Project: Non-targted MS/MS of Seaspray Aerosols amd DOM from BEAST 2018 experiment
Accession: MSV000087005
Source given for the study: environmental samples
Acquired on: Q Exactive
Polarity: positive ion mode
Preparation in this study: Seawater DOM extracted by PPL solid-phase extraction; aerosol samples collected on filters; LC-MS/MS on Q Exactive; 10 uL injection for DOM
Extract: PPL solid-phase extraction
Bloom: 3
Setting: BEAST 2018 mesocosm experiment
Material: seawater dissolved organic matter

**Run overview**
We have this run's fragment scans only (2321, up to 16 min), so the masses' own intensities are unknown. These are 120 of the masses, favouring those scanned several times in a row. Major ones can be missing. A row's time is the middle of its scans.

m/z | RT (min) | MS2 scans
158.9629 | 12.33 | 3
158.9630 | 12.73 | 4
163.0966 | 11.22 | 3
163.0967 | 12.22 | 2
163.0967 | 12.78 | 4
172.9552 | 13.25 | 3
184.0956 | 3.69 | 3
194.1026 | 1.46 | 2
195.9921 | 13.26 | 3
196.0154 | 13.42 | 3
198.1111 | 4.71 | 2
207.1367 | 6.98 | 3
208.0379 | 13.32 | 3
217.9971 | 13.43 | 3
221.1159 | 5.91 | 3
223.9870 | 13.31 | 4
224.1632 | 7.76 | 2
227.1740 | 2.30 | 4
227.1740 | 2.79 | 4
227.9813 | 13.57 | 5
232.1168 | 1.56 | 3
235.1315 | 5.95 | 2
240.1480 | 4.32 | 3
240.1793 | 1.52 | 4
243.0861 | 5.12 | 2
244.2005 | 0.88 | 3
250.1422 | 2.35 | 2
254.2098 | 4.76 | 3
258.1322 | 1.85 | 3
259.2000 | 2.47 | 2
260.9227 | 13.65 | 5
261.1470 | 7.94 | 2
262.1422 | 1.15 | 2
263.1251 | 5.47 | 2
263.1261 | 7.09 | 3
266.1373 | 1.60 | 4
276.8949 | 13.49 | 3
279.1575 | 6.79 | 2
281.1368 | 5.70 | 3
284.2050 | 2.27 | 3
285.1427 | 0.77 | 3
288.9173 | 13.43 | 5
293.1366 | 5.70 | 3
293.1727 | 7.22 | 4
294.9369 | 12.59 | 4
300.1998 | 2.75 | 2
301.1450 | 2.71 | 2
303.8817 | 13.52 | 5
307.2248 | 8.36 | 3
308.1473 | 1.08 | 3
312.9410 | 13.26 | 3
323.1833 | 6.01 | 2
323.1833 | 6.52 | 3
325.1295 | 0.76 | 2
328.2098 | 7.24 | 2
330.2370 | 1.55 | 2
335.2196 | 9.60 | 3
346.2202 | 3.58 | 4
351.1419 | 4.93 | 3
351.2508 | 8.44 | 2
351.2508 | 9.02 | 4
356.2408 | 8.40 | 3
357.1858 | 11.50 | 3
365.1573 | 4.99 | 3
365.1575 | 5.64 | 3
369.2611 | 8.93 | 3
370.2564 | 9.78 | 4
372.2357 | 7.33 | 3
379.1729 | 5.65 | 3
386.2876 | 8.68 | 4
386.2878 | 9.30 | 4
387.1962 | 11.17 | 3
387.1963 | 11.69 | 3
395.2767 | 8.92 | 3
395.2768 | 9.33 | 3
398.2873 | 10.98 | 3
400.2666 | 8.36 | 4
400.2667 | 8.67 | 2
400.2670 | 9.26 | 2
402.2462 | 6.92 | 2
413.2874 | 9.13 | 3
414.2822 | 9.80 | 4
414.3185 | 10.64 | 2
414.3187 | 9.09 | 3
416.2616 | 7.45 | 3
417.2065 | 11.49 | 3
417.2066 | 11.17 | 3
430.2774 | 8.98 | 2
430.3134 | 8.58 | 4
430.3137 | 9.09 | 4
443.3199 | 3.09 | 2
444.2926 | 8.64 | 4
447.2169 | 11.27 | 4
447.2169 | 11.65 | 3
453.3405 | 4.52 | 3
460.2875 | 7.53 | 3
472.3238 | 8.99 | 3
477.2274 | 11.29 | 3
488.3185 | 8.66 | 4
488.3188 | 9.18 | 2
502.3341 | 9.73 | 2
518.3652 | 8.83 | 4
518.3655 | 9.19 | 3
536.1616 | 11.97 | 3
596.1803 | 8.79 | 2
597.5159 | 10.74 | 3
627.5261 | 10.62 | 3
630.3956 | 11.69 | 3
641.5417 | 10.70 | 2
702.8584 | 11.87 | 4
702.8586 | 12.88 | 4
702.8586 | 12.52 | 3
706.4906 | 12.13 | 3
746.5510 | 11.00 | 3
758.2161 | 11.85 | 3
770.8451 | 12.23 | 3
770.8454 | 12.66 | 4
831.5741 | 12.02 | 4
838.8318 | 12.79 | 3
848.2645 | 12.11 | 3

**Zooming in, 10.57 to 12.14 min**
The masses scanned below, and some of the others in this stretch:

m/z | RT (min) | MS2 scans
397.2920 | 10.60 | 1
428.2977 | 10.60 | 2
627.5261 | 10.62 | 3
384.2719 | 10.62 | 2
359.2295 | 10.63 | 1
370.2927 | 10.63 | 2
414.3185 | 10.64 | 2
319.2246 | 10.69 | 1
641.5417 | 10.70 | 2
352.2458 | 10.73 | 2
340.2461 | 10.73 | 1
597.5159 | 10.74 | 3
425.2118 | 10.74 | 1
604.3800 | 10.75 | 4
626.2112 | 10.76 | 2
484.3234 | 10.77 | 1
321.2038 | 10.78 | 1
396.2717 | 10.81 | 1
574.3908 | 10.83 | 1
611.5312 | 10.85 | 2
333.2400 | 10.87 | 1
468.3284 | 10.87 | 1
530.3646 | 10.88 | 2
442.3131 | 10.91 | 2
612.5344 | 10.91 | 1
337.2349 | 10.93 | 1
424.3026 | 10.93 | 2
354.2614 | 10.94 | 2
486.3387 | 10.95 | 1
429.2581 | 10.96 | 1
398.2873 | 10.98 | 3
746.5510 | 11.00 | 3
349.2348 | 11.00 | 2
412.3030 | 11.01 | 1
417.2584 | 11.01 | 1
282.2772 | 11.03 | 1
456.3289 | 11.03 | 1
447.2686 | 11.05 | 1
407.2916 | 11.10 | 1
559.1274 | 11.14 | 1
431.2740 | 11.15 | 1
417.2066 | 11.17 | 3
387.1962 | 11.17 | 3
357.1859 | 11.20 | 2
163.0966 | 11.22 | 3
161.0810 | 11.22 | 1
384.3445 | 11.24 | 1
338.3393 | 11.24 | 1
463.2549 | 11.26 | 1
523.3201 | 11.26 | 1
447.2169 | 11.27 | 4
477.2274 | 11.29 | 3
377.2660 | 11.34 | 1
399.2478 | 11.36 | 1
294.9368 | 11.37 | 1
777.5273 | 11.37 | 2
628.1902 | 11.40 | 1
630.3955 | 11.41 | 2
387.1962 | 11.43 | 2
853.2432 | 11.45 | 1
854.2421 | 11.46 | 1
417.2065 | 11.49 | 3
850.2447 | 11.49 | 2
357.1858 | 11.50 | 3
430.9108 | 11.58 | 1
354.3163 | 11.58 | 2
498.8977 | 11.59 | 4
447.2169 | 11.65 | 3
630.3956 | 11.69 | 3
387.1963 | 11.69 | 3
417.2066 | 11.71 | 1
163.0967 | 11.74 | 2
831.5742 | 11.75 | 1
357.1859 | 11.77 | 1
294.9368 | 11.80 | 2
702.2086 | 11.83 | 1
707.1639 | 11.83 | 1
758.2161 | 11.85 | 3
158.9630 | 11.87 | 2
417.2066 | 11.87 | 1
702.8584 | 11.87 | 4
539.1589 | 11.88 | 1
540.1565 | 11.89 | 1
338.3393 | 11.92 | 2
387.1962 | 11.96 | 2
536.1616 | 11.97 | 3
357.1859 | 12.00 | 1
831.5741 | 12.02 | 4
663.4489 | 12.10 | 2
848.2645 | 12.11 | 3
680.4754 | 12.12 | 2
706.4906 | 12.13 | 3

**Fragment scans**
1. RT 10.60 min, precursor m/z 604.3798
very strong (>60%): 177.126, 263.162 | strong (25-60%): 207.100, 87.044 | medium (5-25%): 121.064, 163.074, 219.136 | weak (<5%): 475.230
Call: [M+NH4]+ of C34H50O8, probably Cc1cc(CCC(=O)OCCOCCOCCOC(=O)CCc2cc(C)c(O)c(C(C)(C)C)c2)cc(C(C)(C)C)c1O.
Structure candidates for C34H50O8 [M+NH4]+, most likely first:
Cc1cc(CCC(=O)OCCOCCOCCOC(=O)CCc2cc(C)c(O)c(C(C)(C)C)c2)cc(C(C)(C)C)c1O 0.85
other 0.15

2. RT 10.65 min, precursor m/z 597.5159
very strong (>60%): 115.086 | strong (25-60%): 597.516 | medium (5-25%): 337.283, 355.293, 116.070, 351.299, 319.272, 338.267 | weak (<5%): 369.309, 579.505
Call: Likely formula C35H68N2O5 ([M+H]+, ion C35H69N2O5+). Class: Carboxylic acids and derivatives.
Structure candidates for C35H68N2O5 [M+H]+, most likely first:
CCCCCCCCCCCCC(CC(=O)NC(CCCN)C(=O)O)OC(=O)CCCCCCCCCCCC(C)C (in silico) 0.10
CC(C)CCCCCCCCCCCC(=O)OC(CCCCCCCCCC(C)C)CC(=O)NC(CCCN)C(=O)O (in silico) 0.05
CCCCCCCCCCCCCCC(=O)OC(CCCCCCC)CCCCCCC(=O)NC(CCCN)C(=O)O 0.03
5-amino-2-(9-undecanoyloxynonadecanoylamino)pentanoic acid, CCCCCCCCCCC(=O)OC(CCCCCCCCCC)CCCCCCCC(=O)NC(CCCN)C(=O)O 0.03
other 0.79

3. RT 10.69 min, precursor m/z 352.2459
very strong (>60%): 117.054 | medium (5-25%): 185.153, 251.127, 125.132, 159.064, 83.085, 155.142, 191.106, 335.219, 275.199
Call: Assigned ions: 185.153 C11H21O2+, 117.054 C5H9O3+. Likely formula C20H30O4 ([M+NH4]+, ion C20H34NO4+).

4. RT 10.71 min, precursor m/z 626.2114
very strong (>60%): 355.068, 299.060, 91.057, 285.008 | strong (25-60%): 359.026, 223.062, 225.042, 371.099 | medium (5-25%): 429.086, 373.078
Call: Likely siloxane background ion.

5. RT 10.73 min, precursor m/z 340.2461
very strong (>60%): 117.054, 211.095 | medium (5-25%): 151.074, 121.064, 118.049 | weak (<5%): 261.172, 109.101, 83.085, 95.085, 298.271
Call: Fragments: 211.095 C11H15O4+, 117.054 C5H9O3+. Likely formula C19H30O4 ([M+NH4]+, ion C19H34NO4+). Class: Benzene and substituted derivatives.
Structure candidates for C19H30O4 [M+NH4]+, most likely first:
COC(=O)COCCOc1ccc(C(C)(C)CC(C)(C)C)cc1 (in silico) 0.07
methyl 2-[2-[4-(2-methylheptan-2-yl)phenoxy]ethoxy]acetate, CCCCCC(C)(C)c1ccc(OCCOCC(=O)OC)cc1 0.03
other 0.90

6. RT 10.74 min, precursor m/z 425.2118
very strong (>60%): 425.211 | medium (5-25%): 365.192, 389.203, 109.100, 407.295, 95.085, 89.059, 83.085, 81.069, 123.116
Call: Precursor loses C2H4O2 to 365.192. Tentative composition C20H34NaO8+.

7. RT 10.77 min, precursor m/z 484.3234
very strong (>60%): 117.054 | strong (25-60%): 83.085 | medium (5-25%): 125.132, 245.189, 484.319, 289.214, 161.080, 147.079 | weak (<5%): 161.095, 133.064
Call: Likely formula C26H42O7 ([M+NH4]+, ion C26H46NO7+).

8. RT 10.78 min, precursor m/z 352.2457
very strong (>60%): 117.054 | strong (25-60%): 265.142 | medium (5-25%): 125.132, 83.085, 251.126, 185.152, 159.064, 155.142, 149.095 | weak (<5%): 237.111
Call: Likely formula C20H30O4 ([M+NH4]+, ion C20H34NO4+).

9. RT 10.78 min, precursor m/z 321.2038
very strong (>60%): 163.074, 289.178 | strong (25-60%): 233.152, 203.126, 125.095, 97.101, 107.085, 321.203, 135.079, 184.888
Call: Likely formula C19H28O4 ([M+H]+, ion C19H29O4+).

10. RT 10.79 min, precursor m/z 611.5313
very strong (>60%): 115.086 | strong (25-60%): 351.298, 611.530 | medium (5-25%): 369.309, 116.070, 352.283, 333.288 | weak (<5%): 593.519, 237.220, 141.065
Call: Likely formula C36H70N2O5 ([M+H]+, ion C36H71N2O5+). Class: Carboxylic acids and derivatives.
Structure candidates for C36H70N2O5 [M+H]+, most likely first:
CCCCCCCCCCCCCC(CC(=O)NC(CCCN)C(=O)O)OC(=O)CCCCCCCCCCCC(C)C (in silico) 0.08
CCCCCCCCCCCCCCC(=O)OC(CCCCCCCCCCCCC)CC(=O)NC(CCCN)C(=O)O (in silico) 0.03
CC(C)CCCCCCCCCCCC(=O)OC(CCCCCCCCCCC(C)C)CC(=O)NC(CCCN)C(=O)O (in silico) 0.03
other 0.86

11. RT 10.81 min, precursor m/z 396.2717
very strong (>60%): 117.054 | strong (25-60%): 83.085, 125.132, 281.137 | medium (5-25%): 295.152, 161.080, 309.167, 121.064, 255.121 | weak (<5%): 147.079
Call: Assigned ions: 281.137 C15H21O5+, 125.132 C9H17+, 117.054 C5H9O3+, 83.085 C6H11+. Likely formula C22H34O5 ([M+NH4]+, ion C22H38NO5+).

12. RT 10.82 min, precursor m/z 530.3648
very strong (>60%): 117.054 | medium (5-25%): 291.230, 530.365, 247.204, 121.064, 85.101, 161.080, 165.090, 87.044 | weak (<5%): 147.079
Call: Fragments: 291.230 C19H31O2+, 247.204 C17H27O+, 121.064 C8H9O+, 117.054 C5H9O3+. [M+NH4]+ of C28H48O8; a weak lead is CCCCCCCCCc1ccc(OCCOCCOCCOCCOCCOCC(=O)OC)cc1 or something close to it.
Structure candidates for C28H48O8 [M+NH4]+, most likely first:
CCCCCCCCCc1ccc(OCCOCCOCCOCCOCCOCC(=O)OC)cc1 0.27
CCCCCCC(C)(C)c1ccc(OCCOCCOCCOCCOCCOCC(=O)OC)cc1 (in silico) 0.09
other 0.64

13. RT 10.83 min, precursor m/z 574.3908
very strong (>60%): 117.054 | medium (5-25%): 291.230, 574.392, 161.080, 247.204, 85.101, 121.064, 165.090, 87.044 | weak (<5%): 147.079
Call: Fragment formulas: 291.230 C19H31O2+, 247.204 C17H27O+, 161.080 C7H13O4+, 117.054 C5H9O3+. [M+NH4]+ of C30H52O9; a weak lead is CCCCCCCCCc1ccc(OCCOCCOCCOCCOCCOCCOCC(=O)OC)cc1 or something close to it.
Structure candidates for C30H52O9 [M+NH4]+, most likely first:
CCCCCCCCCc1ccc(OCCOCCOCCOCCOCCOCCOCC(=O)OC)cc1 0.41
CCCCCCCCCc1ccc(OCCOCCOCCOCCOCCOCCOCCC(=O)O)cc1 0.19
other 0.40

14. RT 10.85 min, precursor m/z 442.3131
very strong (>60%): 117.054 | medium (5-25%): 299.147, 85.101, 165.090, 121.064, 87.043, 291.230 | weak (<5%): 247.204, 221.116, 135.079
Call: Assigned product ions: 299.147 C15H23O6+, 165.090 C10H13O2+, 117.054 C5H9O3+, 85.101 C6H13+. Likely formula C24H40O6 ([M+NH4]+, ion C24H44NO6+). Class: Phenol ethers.
Structure candidates for C24H40O6 [M+NH4]+, most likely first:
CCCCCCCCCc1ccc(OCCOCCOCCOCC(=O)OC)cc1 0.43
CCCCCCC(C)(C)c1ccc(OCCOCCOCCOCC(=O)OC)cc1 (in silico) 0.04
other 0.53

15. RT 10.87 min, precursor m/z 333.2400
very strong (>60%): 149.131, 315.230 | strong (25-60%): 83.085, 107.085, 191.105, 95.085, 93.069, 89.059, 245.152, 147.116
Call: Composition C21H33O3+; not identified further.

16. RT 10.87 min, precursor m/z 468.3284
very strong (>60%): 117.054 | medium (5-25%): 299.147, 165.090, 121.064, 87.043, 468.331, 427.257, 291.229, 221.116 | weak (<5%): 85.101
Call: By mass alone: 165.090 C10H13O2+, 121.064 C8H9O+, 117.054 C5H9O3+, 87.043 C4H7O2+. Ranked ion formulas (unconfirmed): C26H46NO6+ 0.78.

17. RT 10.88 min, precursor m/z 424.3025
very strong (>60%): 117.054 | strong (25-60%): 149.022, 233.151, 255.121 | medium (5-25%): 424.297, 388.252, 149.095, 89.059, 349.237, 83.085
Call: Fragment formulas: 149.022 C8H5O3+, 117.054 C5H9O3+. Tentative composition C24H42NO5+.

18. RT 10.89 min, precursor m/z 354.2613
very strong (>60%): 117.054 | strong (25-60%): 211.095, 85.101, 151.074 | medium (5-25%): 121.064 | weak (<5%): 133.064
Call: Assigned ions: 211.095 C11H15O4+, 117.054 C5H9O3+. Composition C20H36NO4+; not identified further.

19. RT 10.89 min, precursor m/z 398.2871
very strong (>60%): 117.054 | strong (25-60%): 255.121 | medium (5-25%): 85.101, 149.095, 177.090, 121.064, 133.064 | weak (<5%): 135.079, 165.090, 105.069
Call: Composition C22H40NO5+; not identified further. Class: Phenol ethers.

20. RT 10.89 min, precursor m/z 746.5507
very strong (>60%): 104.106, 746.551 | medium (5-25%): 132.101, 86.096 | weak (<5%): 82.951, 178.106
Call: Likely formula C44H75NO8 ([M+H]+, ion C44H76NO8+).

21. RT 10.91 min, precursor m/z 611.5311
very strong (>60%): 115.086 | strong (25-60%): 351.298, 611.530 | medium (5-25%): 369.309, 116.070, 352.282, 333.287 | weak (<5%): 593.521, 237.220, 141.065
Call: Likely formula C36H70N2O5 ([M+H]+, ion C36H71N2O5+).
Structure candidates for C36H70N2O5 [M+H]+, most likely first:
CCCCCCCCCCCCCC(CC(=O)NC(CCCN)C(=O)O)OC(=O)CCCCCCCCCCCC(C)C (in silico) 0.08
CCCCCCCCCCCCCCC(=O)OC(CCCCCCCCCCCCC)CC(=O)NC(CCCN)C(=O)O (in silico) 0.03
CC(C)CCCCCCCCCCCC(=O)OC(CCCCCCCCCCC(C)C)CC(=O)NC(CCCN)C(=O)O (in silico) 0.03
other 0.86

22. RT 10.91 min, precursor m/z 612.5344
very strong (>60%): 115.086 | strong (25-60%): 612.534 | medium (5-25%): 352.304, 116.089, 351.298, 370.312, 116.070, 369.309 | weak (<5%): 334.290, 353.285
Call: Likely (3-(tetradecanoyloxy)hexadecanoyl)lysine, CCCCCCCCCCCCCC(=O)OC(CCCCCCCCCCCCC)CC(=O)NC(CCCCN)C(=O)O or a close isomer (C36H70N2O5, [M+H]+). Class: Carboxylic acids and derivatives. The selected precursor is its M+1 isotope peak.

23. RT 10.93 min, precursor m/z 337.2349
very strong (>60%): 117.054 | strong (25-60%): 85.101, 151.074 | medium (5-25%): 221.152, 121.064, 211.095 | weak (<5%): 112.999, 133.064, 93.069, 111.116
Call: Composition C20H33O4+; not identified further.

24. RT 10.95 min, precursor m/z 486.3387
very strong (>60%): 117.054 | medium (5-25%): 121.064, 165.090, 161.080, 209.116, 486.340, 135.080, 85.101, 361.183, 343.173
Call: [M+NH4]+ of C26H44O7; a weak lead is CCCCCCCCCc1ccc(OCCOCCOCCOCCOCC(=O)OC)cc1 or something close to it.

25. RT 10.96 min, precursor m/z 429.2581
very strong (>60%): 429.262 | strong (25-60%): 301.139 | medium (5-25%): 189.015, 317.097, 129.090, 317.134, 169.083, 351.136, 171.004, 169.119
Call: By mass alone: 129.090 C7H13O2+.

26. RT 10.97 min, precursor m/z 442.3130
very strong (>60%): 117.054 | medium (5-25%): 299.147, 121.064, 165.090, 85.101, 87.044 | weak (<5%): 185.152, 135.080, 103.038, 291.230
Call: Assigned product ions: 299.147 C15H23O6+, 121.064 C8H9O+, 117.054 C5H9O3+. Likely formula C24H40O6 ([M+NH4]+, ion C24H44NO6+). Class: Phenol ethers.
Structure candidates for C24H40O6 [M+NH4]+, most likely first:
CCCCCCCCCc1ccc(OCCOCCOCCOCC(=O)OC)cc1 0.43
CCCCCCC(C)(C)c1ccc(OCCOCCOCCOCC(=O)OC)cc1 (in silico) 0.04
other 0.53

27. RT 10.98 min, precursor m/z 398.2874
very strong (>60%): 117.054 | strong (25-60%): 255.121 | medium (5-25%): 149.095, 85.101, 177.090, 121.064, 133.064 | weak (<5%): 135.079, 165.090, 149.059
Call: Composition C22H40NO5+; not identified further. Class: Phenol ethers.

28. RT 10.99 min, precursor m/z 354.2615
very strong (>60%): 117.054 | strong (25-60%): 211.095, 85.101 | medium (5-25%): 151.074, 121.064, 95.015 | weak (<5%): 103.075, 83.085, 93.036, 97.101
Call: Likely formula C20H32O4 ([M+NH4]+, ion C20H36NO4+).

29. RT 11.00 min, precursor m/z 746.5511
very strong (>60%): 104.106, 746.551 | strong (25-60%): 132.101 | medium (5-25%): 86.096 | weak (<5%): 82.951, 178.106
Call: Peaks explained: 132.101 C6H14NO2+, 104.106 C5H14NO+. Likely formula C44H75NO8 ([M+H]+, ion C44H76NO8+). Class: Glycerolipids.

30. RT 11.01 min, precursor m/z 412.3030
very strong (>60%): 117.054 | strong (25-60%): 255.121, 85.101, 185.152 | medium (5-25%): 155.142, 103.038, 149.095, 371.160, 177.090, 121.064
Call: Likely formula C23H38O5 ([M+NH4]+, ion C23H42NO5+).

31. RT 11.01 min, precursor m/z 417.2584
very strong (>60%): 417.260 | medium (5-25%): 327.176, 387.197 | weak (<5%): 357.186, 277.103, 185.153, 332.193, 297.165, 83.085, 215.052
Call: Comes out with scan 30, and together they fit one molecule, C23H38O5, as [M+NH4]+ there and [M+Na]+ here. That would make the ion C23H38NaO5+.

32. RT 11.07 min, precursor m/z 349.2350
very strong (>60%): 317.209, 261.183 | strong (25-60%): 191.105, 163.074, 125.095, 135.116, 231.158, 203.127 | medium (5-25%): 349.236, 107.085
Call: Assigned ions: 317.209 C20H29O3+, 261.183 C17H25O2+. Likely formula C21H32O4 ([M+H]+, ion C21H33O4+).

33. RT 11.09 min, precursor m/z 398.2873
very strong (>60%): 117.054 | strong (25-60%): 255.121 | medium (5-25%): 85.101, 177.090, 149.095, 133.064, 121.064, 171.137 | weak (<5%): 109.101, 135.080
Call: Assigned ions: 255.121 C13H19O5+, 117.054 C5H9O3+, 85.101 C6H13+. Likely formula C22H36O5 ([M+NH4]+, ion C22H40NO5+). Class: Phenol ethers.

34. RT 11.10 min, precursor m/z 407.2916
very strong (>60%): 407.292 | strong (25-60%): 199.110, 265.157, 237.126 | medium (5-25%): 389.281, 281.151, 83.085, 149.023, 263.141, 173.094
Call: Fragments: 389.281 C28H37O+, 265.157 C19H21O+, 237.126 C17H17O+, 199.110 C14H15O+. Composition C28H39O2+; not identified further.

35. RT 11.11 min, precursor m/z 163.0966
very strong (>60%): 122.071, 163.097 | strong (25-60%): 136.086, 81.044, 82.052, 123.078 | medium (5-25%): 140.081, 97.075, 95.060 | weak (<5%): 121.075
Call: Composition C8H11N4+; not identified further.

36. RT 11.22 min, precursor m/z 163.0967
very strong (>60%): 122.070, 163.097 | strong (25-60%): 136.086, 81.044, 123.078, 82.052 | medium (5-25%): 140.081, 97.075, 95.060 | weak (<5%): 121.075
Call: Assigned ions: 136.086 C7H10N3+, 122.070 C6H8N3+, 81.044 C4H5N2+. Composition C8H11N4+; not identified further.

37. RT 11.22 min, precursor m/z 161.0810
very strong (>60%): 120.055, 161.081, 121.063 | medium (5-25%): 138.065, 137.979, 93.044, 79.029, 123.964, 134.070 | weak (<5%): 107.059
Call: Composition C8H9N4+; not identified further.

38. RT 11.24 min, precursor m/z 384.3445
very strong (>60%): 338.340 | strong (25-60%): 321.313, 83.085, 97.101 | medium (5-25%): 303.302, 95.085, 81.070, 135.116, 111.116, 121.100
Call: Fragments: 338.340 C22H44NO+, 321.313 C22H41O+. Likely formula C23H45NO3 ([M+H]+, ion C23H46NO3+).
Structure candidates for C23H45NO3 [M+H]+, most likely first:
23-amino-23-oxotricosanoic acid, NC(=O)CCCCCCCCCCCCCCCCCCCCCC(=O)O 0.14
other 0.86

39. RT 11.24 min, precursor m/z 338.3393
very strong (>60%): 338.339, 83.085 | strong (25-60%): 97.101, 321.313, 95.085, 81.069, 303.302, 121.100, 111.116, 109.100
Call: Composition C22H44NO+; not identified further. Class: Fatty Acyls.

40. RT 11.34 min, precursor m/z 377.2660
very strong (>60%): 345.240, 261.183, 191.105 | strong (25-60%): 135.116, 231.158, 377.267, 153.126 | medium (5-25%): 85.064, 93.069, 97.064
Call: Likely formula C23H36O4 ([M+H]+, ion C23H37O4+).

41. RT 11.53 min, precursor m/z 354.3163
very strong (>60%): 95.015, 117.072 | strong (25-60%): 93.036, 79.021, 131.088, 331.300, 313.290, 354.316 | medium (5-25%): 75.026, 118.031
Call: Unassigned.

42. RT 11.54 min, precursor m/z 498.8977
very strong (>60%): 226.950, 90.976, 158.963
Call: Likely salt cluster ion.

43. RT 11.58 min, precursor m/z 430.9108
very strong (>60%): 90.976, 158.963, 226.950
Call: Likely salt cluster ion.

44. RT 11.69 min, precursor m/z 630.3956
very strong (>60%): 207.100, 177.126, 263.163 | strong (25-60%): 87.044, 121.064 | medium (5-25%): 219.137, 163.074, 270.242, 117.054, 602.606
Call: Tentative composition C36H56NO8+.

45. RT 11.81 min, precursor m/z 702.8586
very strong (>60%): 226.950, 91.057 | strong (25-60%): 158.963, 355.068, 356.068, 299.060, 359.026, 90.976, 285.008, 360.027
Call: Likely salt cluster ion.

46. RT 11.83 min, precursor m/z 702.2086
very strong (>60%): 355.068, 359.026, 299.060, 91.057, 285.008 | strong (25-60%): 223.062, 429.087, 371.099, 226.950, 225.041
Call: Likely siloxane background ion.

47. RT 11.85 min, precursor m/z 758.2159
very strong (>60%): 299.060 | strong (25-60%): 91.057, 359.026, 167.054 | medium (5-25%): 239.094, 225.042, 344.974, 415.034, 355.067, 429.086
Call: Likely siloxane background ion.

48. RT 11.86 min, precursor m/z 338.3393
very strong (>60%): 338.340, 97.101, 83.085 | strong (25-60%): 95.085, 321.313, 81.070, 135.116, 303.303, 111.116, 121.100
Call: Precursor loses NH3 to 321.313, H2O + NH3 to 303.303. Fragment formulas: 321.313 C22H41O+, 97.101 C7H13+, 95.085 C7H11+, 83.085 C6H11+. Likely formula C22H43NO ([M+H]+, ion C22H44NO+). Class: Fatty Acyls.

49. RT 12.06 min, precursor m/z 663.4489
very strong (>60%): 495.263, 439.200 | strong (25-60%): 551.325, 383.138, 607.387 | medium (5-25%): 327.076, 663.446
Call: Losses: C4H8 (butene) to 607.387. Neutral formula C42H63O4P ([M+H]+); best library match Tris(2,4-di-tert-butylphenyl)phosphate, SMILES CC(C)(C)c1ccc(OP(=O)(Oc2ccc(C(C)(C)C)cc2C(C)(C)C)Oc2ccc(C(C)(C)C)cc2C(C)(C)C)c(C(C)(C)C)c1.

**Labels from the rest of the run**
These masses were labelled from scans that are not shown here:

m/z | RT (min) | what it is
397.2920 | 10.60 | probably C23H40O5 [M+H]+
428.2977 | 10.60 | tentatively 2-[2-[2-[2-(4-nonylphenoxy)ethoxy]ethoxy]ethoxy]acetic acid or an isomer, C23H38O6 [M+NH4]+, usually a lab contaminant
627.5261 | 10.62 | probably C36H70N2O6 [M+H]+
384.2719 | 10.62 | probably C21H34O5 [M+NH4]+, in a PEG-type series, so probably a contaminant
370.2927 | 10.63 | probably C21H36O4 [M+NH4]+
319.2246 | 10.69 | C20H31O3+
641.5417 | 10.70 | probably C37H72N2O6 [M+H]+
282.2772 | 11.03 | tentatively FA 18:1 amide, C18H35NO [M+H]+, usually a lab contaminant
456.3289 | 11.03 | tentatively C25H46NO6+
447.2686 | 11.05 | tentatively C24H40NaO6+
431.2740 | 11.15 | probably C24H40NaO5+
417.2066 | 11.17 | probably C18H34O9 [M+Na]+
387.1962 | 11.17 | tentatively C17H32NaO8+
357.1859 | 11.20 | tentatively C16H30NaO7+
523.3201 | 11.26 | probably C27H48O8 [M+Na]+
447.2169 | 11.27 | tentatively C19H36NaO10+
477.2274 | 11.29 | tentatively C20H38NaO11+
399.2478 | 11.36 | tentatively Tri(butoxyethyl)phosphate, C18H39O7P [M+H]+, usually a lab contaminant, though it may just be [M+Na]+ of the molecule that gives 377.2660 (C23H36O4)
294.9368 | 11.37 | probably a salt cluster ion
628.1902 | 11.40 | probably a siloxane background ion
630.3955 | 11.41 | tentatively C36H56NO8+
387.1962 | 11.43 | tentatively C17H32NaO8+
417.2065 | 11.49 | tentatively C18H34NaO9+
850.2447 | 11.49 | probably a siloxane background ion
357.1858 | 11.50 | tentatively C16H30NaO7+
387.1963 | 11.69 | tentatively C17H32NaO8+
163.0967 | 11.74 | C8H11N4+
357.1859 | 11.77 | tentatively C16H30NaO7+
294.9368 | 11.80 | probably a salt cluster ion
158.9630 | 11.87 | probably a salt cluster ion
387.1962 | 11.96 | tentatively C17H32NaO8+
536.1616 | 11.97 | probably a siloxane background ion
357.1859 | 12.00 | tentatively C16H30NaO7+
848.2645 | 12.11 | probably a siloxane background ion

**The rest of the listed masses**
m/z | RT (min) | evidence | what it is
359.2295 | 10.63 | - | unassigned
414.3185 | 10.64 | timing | probably [M+NH4]+ of the molecule that gives 397.2920 (C23H40O5)
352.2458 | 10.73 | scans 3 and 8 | probably C20H30O4 [M+NH4]+
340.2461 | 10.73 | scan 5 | probably C19H30O4 [M+NH4]+, in a PEG-type series, so probably a contaminant
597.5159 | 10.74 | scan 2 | probably C35H68N2O5 [M+H]+
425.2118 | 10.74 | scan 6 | tentatively C20H34NaO8+
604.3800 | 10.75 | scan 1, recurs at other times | likely Cc1cc(CCC(=O)OCCOCCOCCOC(=O)CCc2cc(C)c(O)c(C(C)(C)C)c2)cc(C(C)(C)C)c1O, C34H50O8 [M+NH4]+, usually a lab contaminant (perhaps background, or a peak's tail)
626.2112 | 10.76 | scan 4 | probably a siloxane background ion
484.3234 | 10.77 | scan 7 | probably C26H42O7 [M+NH4]+
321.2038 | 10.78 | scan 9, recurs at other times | probably C19H28O4 [M+H]+ (perhaps background, or a peak's tail)
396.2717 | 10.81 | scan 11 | probably C22H34O5 [M+NH4]+
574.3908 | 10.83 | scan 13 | tentatively CCCCCCCCCc1ccc(OCCOCCOCCOCCOCCOCCOCC(=O)OC)cc1 or an isomer, C30H52O9 [M+NH4]+, usually a lab contaminant
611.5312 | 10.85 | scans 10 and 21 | probably C36H70N2O5 [M+H]+
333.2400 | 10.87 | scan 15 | C21H33O3+
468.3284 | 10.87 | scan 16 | unassigned
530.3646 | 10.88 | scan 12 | tentatively CCCCCCCCCc1ccc(OCCOCCOCCOCCOCCOCC(=O)OC)cc1 or an isomer, C28H48O8 [M+NH4]+, usually a lab contaminant
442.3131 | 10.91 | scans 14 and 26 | probably C24H40O6 [M+NH4]+, in a PEG-type series, so probably a contaminant
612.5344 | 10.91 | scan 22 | perhaps an isotope peak of C36H71N2O5+
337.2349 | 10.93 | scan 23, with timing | probably [M+H]+ of the molecule that gives 354.2614 (C20H32O4), in a PEG-type series, so probably a contaminant
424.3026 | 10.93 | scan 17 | tentatively C24H42NO5+
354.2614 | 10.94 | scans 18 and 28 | probably C20H32O4 [M+NH4]+, in a PEG-type series, so probably a contaminant
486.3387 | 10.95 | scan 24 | tentatively CCCCCCCCCc1ccc(OCCOCCOCCOCCOCC(=O)OC)cc1 or an isomer, C26H44O7 [M+NH4]+, usually a lab contaminant
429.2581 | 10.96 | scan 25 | unassigned
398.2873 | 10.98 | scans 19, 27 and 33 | probably C22H36O5 [M+NH4]+, in a PEG-type series, so probably a contaminant
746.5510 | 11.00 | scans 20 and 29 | probably C44H75NO8 [M+H]+
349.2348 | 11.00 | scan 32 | probably C21H32O4 [M+H]+
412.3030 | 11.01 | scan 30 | probably C23H38O5 [M+NH4]+
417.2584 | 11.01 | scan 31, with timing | probably [M+Na]+ of the molecule that gives 412.3030 (C23H38O5)
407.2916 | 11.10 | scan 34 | C28H39O2+
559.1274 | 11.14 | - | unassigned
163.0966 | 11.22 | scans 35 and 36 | C8H11N4+
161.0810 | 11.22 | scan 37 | C8H9N4+
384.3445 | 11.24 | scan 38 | probably C23H45NO3 [M+H]+
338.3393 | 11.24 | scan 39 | C22H44NO+
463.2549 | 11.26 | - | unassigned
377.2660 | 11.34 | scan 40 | probably C23H36O4 [M+H]+
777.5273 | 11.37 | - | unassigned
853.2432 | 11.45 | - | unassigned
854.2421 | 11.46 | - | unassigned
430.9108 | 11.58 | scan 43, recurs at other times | probably a salt cluster ion (perhaps background, or a peak's tail)
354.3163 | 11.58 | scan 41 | unassigned
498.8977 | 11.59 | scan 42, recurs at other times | probably a salt cluster ion (perhaps background, or a peak's tail)
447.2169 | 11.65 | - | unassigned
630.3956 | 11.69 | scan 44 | tentatively C36H56NO8+
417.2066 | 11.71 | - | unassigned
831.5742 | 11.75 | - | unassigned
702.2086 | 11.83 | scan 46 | probably a siloxane background ion
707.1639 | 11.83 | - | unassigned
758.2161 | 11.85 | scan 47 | probably a siloxane background ion
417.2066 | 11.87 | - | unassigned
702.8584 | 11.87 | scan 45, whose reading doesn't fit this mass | unassigned
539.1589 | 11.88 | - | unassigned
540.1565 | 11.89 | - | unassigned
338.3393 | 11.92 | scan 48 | probably C22H43NO [M+H]+
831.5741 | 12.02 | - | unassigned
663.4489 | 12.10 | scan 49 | putatively Tris(2,4-di-tert-butylphenyl)phosphate, C42H63O4P [M+H]+, usually a lab contaminant
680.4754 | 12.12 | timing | probably [M+NH4]+ of the molecule that gives 663.4489 (putatively Tris(2,4-di-tert-butylphenyl)phosphate), usually a lab contaminant
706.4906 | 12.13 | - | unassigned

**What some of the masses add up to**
- At 10.60 min, 2 masses probably come from one molecule, C23H40O5: 397.2920 [M+H]+ and 414.3185 [M+NH4]+.
- At 10.94 min, 2 masses probably come from one molecule, C20H32O4, in a PEG-type series, so probably a contaminant: 354.2614 [M+NH4]+ and 337.2349 [M+H]+.
- At 11.01 min, 2 masses probably come from one molecule, C23H38O5: 412.3030 [M+NH4]+ and 417.2584 [M+Na]+.
- At 12.10 min, 2 masses probably come from one molecule, putatively Tris(2,4-di-tert-butylphenyl)phosphate (C42H63O4P), usually a lab contaminant: 663.4489 [M+H]+ and 680.4754 [M+NH4]+.